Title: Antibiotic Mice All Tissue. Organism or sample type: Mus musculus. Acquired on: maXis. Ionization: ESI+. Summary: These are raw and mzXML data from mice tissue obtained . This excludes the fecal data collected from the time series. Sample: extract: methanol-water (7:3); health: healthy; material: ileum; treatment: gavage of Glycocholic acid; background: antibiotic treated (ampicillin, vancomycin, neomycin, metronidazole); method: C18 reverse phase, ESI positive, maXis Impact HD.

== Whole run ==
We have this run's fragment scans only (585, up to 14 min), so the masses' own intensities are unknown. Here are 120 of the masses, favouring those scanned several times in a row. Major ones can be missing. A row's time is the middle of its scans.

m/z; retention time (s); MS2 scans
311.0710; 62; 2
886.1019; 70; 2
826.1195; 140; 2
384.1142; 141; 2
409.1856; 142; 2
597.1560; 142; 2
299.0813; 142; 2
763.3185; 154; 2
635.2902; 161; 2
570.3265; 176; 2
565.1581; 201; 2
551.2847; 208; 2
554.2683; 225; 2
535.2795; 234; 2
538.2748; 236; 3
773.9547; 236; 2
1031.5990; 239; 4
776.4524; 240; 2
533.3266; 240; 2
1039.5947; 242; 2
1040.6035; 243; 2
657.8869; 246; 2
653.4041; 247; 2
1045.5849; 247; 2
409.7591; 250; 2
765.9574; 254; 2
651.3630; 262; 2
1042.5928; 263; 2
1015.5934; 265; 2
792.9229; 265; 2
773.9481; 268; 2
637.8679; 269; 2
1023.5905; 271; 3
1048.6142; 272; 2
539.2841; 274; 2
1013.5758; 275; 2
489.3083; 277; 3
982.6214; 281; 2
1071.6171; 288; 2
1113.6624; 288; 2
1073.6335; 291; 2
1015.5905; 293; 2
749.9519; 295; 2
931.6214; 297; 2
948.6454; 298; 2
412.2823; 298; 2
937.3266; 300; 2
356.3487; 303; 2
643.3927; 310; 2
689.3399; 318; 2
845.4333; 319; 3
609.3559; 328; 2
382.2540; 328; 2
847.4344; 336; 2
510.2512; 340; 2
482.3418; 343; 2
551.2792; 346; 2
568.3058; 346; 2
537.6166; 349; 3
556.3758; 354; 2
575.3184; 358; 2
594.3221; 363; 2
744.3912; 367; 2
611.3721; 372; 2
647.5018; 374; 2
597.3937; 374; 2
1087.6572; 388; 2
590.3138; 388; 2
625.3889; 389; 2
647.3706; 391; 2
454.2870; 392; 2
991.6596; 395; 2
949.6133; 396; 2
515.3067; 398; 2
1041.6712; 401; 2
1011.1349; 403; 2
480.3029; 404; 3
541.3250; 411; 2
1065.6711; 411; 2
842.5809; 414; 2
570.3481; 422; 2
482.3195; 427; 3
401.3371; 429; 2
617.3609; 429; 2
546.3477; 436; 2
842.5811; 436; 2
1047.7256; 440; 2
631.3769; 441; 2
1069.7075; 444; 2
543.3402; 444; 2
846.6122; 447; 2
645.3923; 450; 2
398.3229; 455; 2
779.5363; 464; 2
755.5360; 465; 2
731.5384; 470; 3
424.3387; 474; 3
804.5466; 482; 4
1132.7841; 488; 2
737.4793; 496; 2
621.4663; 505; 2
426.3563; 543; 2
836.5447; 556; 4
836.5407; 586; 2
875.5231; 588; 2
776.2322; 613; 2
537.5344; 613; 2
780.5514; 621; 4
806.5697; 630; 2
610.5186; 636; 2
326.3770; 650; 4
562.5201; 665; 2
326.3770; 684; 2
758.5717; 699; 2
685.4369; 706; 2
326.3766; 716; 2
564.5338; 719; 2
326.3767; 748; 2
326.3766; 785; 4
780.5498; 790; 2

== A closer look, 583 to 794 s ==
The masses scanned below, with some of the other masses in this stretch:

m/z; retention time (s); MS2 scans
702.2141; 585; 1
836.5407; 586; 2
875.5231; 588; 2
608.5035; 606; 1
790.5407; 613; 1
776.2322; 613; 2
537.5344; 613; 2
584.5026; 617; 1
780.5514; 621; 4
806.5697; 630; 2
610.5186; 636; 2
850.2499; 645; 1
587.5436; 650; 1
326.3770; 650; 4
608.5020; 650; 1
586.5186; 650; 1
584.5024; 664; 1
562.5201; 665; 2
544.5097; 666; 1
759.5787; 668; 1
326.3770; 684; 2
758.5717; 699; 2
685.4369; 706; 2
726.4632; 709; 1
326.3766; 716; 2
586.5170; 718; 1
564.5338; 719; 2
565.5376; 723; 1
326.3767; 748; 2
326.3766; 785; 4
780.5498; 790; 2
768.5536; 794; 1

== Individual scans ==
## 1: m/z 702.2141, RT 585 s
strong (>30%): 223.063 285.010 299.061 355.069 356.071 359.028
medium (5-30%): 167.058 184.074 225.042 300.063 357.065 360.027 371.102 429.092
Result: Likely siloxane background ion. (p = 0.95)

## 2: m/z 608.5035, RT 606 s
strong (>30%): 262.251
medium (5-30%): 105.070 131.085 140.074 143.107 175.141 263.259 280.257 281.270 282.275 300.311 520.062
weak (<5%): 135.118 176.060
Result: A weak lead: Cer 40:8;O2, C40H65NO3, [M+H]+. This scan alone may not settle the call. (p = 0.69).
Assigned peaks:
- 105.070 = C8H9+
- 131.085 = C10H11+
- 135.118 = C10H15+
- 143.107 = C8H15O2+
- 262.251 = C18H32N+

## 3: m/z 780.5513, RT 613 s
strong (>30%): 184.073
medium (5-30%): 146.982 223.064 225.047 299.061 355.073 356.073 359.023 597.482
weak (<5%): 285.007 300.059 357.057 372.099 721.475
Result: C44H79NO8P+; most likely C44H78NO8P as [M+H]+. No structure assigned. (p = 0.84). Likely class: Glycerophospholipids.
Assigned peaks:
- 146.982 = C4H4O4P+
- 184.073 = C5H15NO4P+
- 721.475 = C41H70O8P+ (loss of C3H9N)

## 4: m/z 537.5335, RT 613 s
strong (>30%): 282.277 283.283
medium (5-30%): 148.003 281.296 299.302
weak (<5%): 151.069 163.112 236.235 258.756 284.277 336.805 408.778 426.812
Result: Tentatively N-[2-(hexadecanoylamino)ethyl]hexadecanamide, CCCCCCCCCCCCCCCC(=O)NCCNC(=O)CCCCCCCCCCCCCCC or a related isomer (C34H68N2O2, [M+H]+). (p = 0.66).
Assigned peaks:
- 281.296 = C18H37N2+
- 282.277 = C18H36NO+
- 299.302 = C18H39N2O+

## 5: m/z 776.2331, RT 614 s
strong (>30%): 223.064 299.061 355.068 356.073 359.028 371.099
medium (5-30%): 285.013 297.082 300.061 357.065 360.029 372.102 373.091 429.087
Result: Likely siloxane background ion. (p = 0.95)

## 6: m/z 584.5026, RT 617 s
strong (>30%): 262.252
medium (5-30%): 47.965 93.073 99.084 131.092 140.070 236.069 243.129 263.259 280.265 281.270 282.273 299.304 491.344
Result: A weak lead: Cer 38:6;O2, C38H65NO3, [M+H]+. This scan alone may not settle the call. (p = 0.61).
Assigned peaks:
- 140.070 = C7H10NO2+
- 262.252 = C18H32N+
- 280.265 = C18H34NO+

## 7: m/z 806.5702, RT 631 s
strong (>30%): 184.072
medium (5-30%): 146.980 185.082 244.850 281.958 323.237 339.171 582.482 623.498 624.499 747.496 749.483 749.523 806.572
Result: C46H81NO8P+; most likely C46H80NO8P as [M+H]+. No structure assigned. (p = 0.90). Likely class: Glycerophospholipids.
Assigned peaks:
- 184.072 = C5H15NO4P+
- 185.082 = C9H13O4+
- 747.496 = C43H72O8P+ (loss of C3H9N)
- 806.572 = C46H81NO8P+ precursor

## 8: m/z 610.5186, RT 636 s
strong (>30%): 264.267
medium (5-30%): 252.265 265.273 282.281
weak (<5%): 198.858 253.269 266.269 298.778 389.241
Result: Likely the lipid Cer 40:7;O2 (C40H67NO3, [M+H]+). (p = 0.78).
Assigned peaks:
- 264.267 = C18H34N+
- 282.281 = C18H36NO+

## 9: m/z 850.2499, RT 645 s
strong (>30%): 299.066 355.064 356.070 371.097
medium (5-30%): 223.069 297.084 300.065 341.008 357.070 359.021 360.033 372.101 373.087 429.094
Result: Likely siloxane background ion. (p = 0.95)

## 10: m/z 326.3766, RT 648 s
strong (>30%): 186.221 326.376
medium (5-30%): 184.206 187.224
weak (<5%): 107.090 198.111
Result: Didecyl-dimethylammonium, CCCCCCCCCC[N+](C)(C)CCCCCCCCCC or a close isomer (C22H48N, [M]+). (p = 0.96).
Assigned peaks:
- 184.206 = C12H26N+ (loss of C10H22)
- 186.221 = C12H28N+ (loss of C10H20)
- 326.376 = C22H48N+ precursor

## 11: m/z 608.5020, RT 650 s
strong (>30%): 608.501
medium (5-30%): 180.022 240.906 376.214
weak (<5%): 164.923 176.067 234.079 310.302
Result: The ion is C38H67NNaO3+. This ion alone may not settle the call.

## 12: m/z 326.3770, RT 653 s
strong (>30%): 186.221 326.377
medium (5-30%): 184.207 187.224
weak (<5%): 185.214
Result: Didecyl-dimethylammonium, CCCCCCCCCC[N+](C)(C)CCCCCCCCCC or a close isomer (C22H48N, [M]+). (p = 0.96). Likely class: Organonitrogen compounds.
Assigned peaks:
- 184.207 = C12H26N+ (loss of C10H22)
- 186.221 = C12H28N+ (loss of C10H20)
- 326.377 = C22H48N+ precursor

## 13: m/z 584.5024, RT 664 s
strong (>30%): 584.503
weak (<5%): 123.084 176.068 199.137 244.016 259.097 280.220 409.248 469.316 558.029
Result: The ion is C36H67NNaO3+. This ion alone may not settle the call.

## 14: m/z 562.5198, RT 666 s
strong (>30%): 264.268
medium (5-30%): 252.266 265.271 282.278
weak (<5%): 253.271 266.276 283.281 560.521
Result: A weak lead: Cer 36:3;O2, C36H67NO3, [M+H]+. (p = 0.57).
Assigned peaks:
- 252.266 = C17H34N+
- 264.268 = C18H34N+
- 282.278 = C18H36NO+

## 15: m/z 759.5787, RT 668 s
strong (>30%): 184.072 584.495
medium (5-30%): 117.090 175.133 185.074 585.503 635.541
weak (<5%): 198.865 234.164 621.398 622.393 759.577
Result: Best ion formula, uncertain: C42H81NO8P+. The selected precursor is its M+1 isotope peak. (p = 0.51)

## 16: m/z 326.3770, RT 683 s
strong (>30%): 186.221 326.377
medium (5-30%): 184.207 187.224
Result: Didecyl-dimethylammonium, CCCCCCCCCC[N+](C)(C)CCCCCCCCCC or a close isomer (C22H48N, [M]+). (p = 0.96). Likely class: Organonitrogen compounds.
Assigned peaks:
- 184.207 = C12H26N+ (loss of C10H22)
- 186.221 = C12H28N+ (loss of C10H20)
- 326.377 = C22H48N+ precursor

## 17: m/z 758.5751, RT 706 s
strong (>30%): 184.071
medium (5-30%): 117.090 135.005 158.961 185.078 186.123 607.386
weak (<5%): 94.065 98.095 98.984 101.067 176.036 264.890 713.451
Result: Lipid PC 34:2 (C42H80NO8P, [M+H]+); chains and positions are not fixed. (p = 1.00).
Assigned peaks:
- 94.065 = C6H8N+
- 98.095 = C6H12N+
- 98.984 = H4O4P+
- 117.090 = C6H13O2+
- 184.071 = C5H15NO4P+

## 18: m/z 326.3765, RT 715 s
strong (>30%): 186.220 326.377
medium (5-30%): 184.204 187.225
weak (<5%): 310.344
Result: Didecyl-dimethylammonium, CCCCCCCCCC[N+](C)(C)CCCCCCCCCC or a close isomer (C22H48N, [M]+). (p = 0.96). Likely class: Organonitrogen compounds.
Assigned peaks:
- 184.204 = C12H26N+ (loss of C10H22)
- 186.220 = C12H28N+ (loss of C10H20)
- 326.377 = C22H48N+ precursor

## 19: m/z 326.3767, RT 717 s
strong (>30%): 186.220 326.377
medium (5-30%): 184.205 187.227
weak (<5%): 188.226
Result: Didecyl-dimethylammonium, CCCCCCCCCC[N+](C)(C)CCCCCCCCCC or a close isomer (C22H48N, [M]+). (p = 0.96). Likely class: Organonitrogen compounds.
Assigned peaks:
- 184.205 = C12H26N+ (loss of C10H22)
- 186.220 = C12H28N+ (loss of C10H20)
- 326.377 = C22H48N+ precursor

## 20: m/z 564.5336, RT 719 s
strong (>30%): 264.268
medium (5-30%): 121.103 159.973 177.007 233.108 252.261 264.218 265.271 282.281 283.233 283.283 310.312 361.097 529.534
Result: C36H70NO3+; most likely C36H69NO3 as [M+H]+. No structure assigned. (p = 0.95).
Assigned peaks:
- 264.268 = C18H34N+
- 282.281 = C18H36NO+
- 310.312 = C20H40NO+

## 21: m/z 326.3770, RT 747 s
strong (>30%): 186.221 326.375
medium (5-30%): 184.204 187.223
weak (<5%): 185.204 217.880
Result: Didecyl-dimethylammonium, CCCCCCCCCC[N+](C)(C)CCCCCCCCCC or a close isomer (C22H48N, [M]+). (p = 0.96). Likely class: Organonitrogen compounds.
Assigned peaks:
- 184.204 = C12H26N+ (loss of C10H22)
- 186.221 = C12H28N+ (loss of C10H20)
- 326.375 = C22H48N+ precursor

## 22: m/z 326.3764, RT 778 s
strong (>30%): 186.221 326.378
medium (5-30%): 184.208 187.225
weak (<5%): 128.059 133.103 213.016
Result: Didecyl-dimethylammonium, CCCCCCCCCC[N+](C)(C)CCCCCCCCCC or a close isomer (C22H48N, [M]+). (p = 0.96). Likely class: Organonitrogen compounds.
Assigned peaks:
- 184.208 = C12H26N+ (loss of C10H22)
- 186.221 = C12H28N+ (loss of C10H20)
- 326.378 = C22H48N+ precursor

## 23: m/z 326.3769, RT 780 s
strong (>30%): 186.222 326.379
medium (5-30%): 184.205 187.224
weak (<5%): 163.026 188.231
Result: Didecyl-dimethylammonium, CCCCCCCCCC[N+](C)(C)CCCCCCCCCC or a close isomer (C22H48N, [M]+). (p = 0.96). Likely class: Organonitrogen compounds.
Assigned peaks:
- 184.205 = C12H26N+ (loss of C10H22)
- 186.222 = C12H28N+ (loss of C10H20)
- 326.379 = C22H48N+ precursor

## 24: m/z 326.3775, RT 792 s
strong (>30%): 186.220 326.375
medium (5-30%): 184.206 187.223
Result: Didecyl-dimethylammonium, CCCCCCCCCC[N+](C)(C)CCCCCCCCCC or a close isomer (C22H48N, [M]+). (p = 0.96). Likely class: Organonitrogen compounds.
Assigned peaks:
- 184.206 = C12H26N+ (loss of C10H22)
- 186.220 = C12H28N+ (loss of C10H20)
- 326.375 = C22H48N+ precursor

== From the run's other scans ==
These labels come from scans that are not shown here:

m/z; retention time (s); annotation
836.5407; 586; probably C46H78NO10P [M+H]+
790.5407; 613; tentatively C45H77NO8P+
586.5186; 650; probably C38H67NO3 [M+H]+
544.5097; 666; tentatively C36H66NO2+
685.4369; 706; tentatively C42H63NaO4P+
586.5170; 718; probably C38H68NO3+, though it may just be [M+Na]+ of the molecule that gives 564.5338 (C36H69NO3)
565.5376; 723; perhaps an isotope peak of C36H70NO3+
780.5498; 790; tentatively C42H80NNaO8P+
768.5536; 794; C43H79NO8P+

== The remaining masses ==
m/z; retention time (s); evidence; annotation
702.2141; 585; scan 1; probably a siloxane background ion
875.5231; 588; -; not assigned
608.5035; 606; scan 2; tentatively Cer 40:8;O2, C40H65NO3 [M+H]+
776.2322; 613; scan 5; probably a siloxane background ion
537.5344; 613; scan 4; tentatively N-[2-(hexadecanoylamino)ethyl]hexadecanamide or an isomer, C34H68N2O2 [M+H]+, usually a lab contaminant
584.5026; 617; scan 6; tentatively Cer 38:6;O2, C38H65NO3 [M+H]+
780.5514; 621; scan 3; probably C44H78NO8P [M+H]+
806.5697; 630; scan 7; probably C46H80NO8P [M+H]+
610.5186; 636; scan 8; likely Cer 40:7;O2, C40H67NO3 [M+H]+
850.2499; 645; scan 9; probably a siloxane background ion
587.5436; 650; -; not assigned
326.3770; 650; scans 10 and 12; Didecyl-dimethylammonium or an isomer, C22H48N [M]+, usually a lab contaminant
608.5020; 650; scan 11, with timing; probably [M+Na]+ of the molecule that gives 586.5186 (C38H67NO3)
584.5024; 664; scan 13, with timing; probably [M+Na]+ of the molecule that gives 562.5201 (tentatively Cer 36:3;O2)
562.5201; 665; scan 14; tentatively Cer 36:3;O2, C36H67NO3 [M+H]+
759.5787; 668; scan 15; perhaps an isotope peak of C42H81NO8P+
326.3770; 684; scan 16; Didecyl-dimethylammonium or an isomer, C22H48N [M]+, usually a lab contaminant
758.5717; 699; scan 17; PC 34:2, C42H80NO8P [M+H]+
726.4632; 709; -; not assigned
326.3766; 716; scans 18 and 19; Didecyl-dimethylammonium or an isomer, C22H48N [M]+, usually a lab contaminant
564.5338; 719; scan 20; probably C36H69NO3 [M+H]+
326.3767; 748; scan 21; Didecyl-dimethylammonium or an isomer, C22H48N [M]+, usually a lab contaminant
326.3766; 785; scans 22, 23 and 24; Didecyl-dimethylammonium or an isomer, C22H48N [M]+, usually a lab contaminant

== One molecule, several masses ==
- At 650 s, 2 masses probably come from one molecule, C38H67NO3: 586.5186 [M+H]+ and 608.5020 [M+Na]+.
- At 665 s, 2 masses probably come from one molecule, tentatively Cer 36:3;O2 (C36H67NO3): 562.5201 [M+H]+ and 584.5024 [M+Na]+.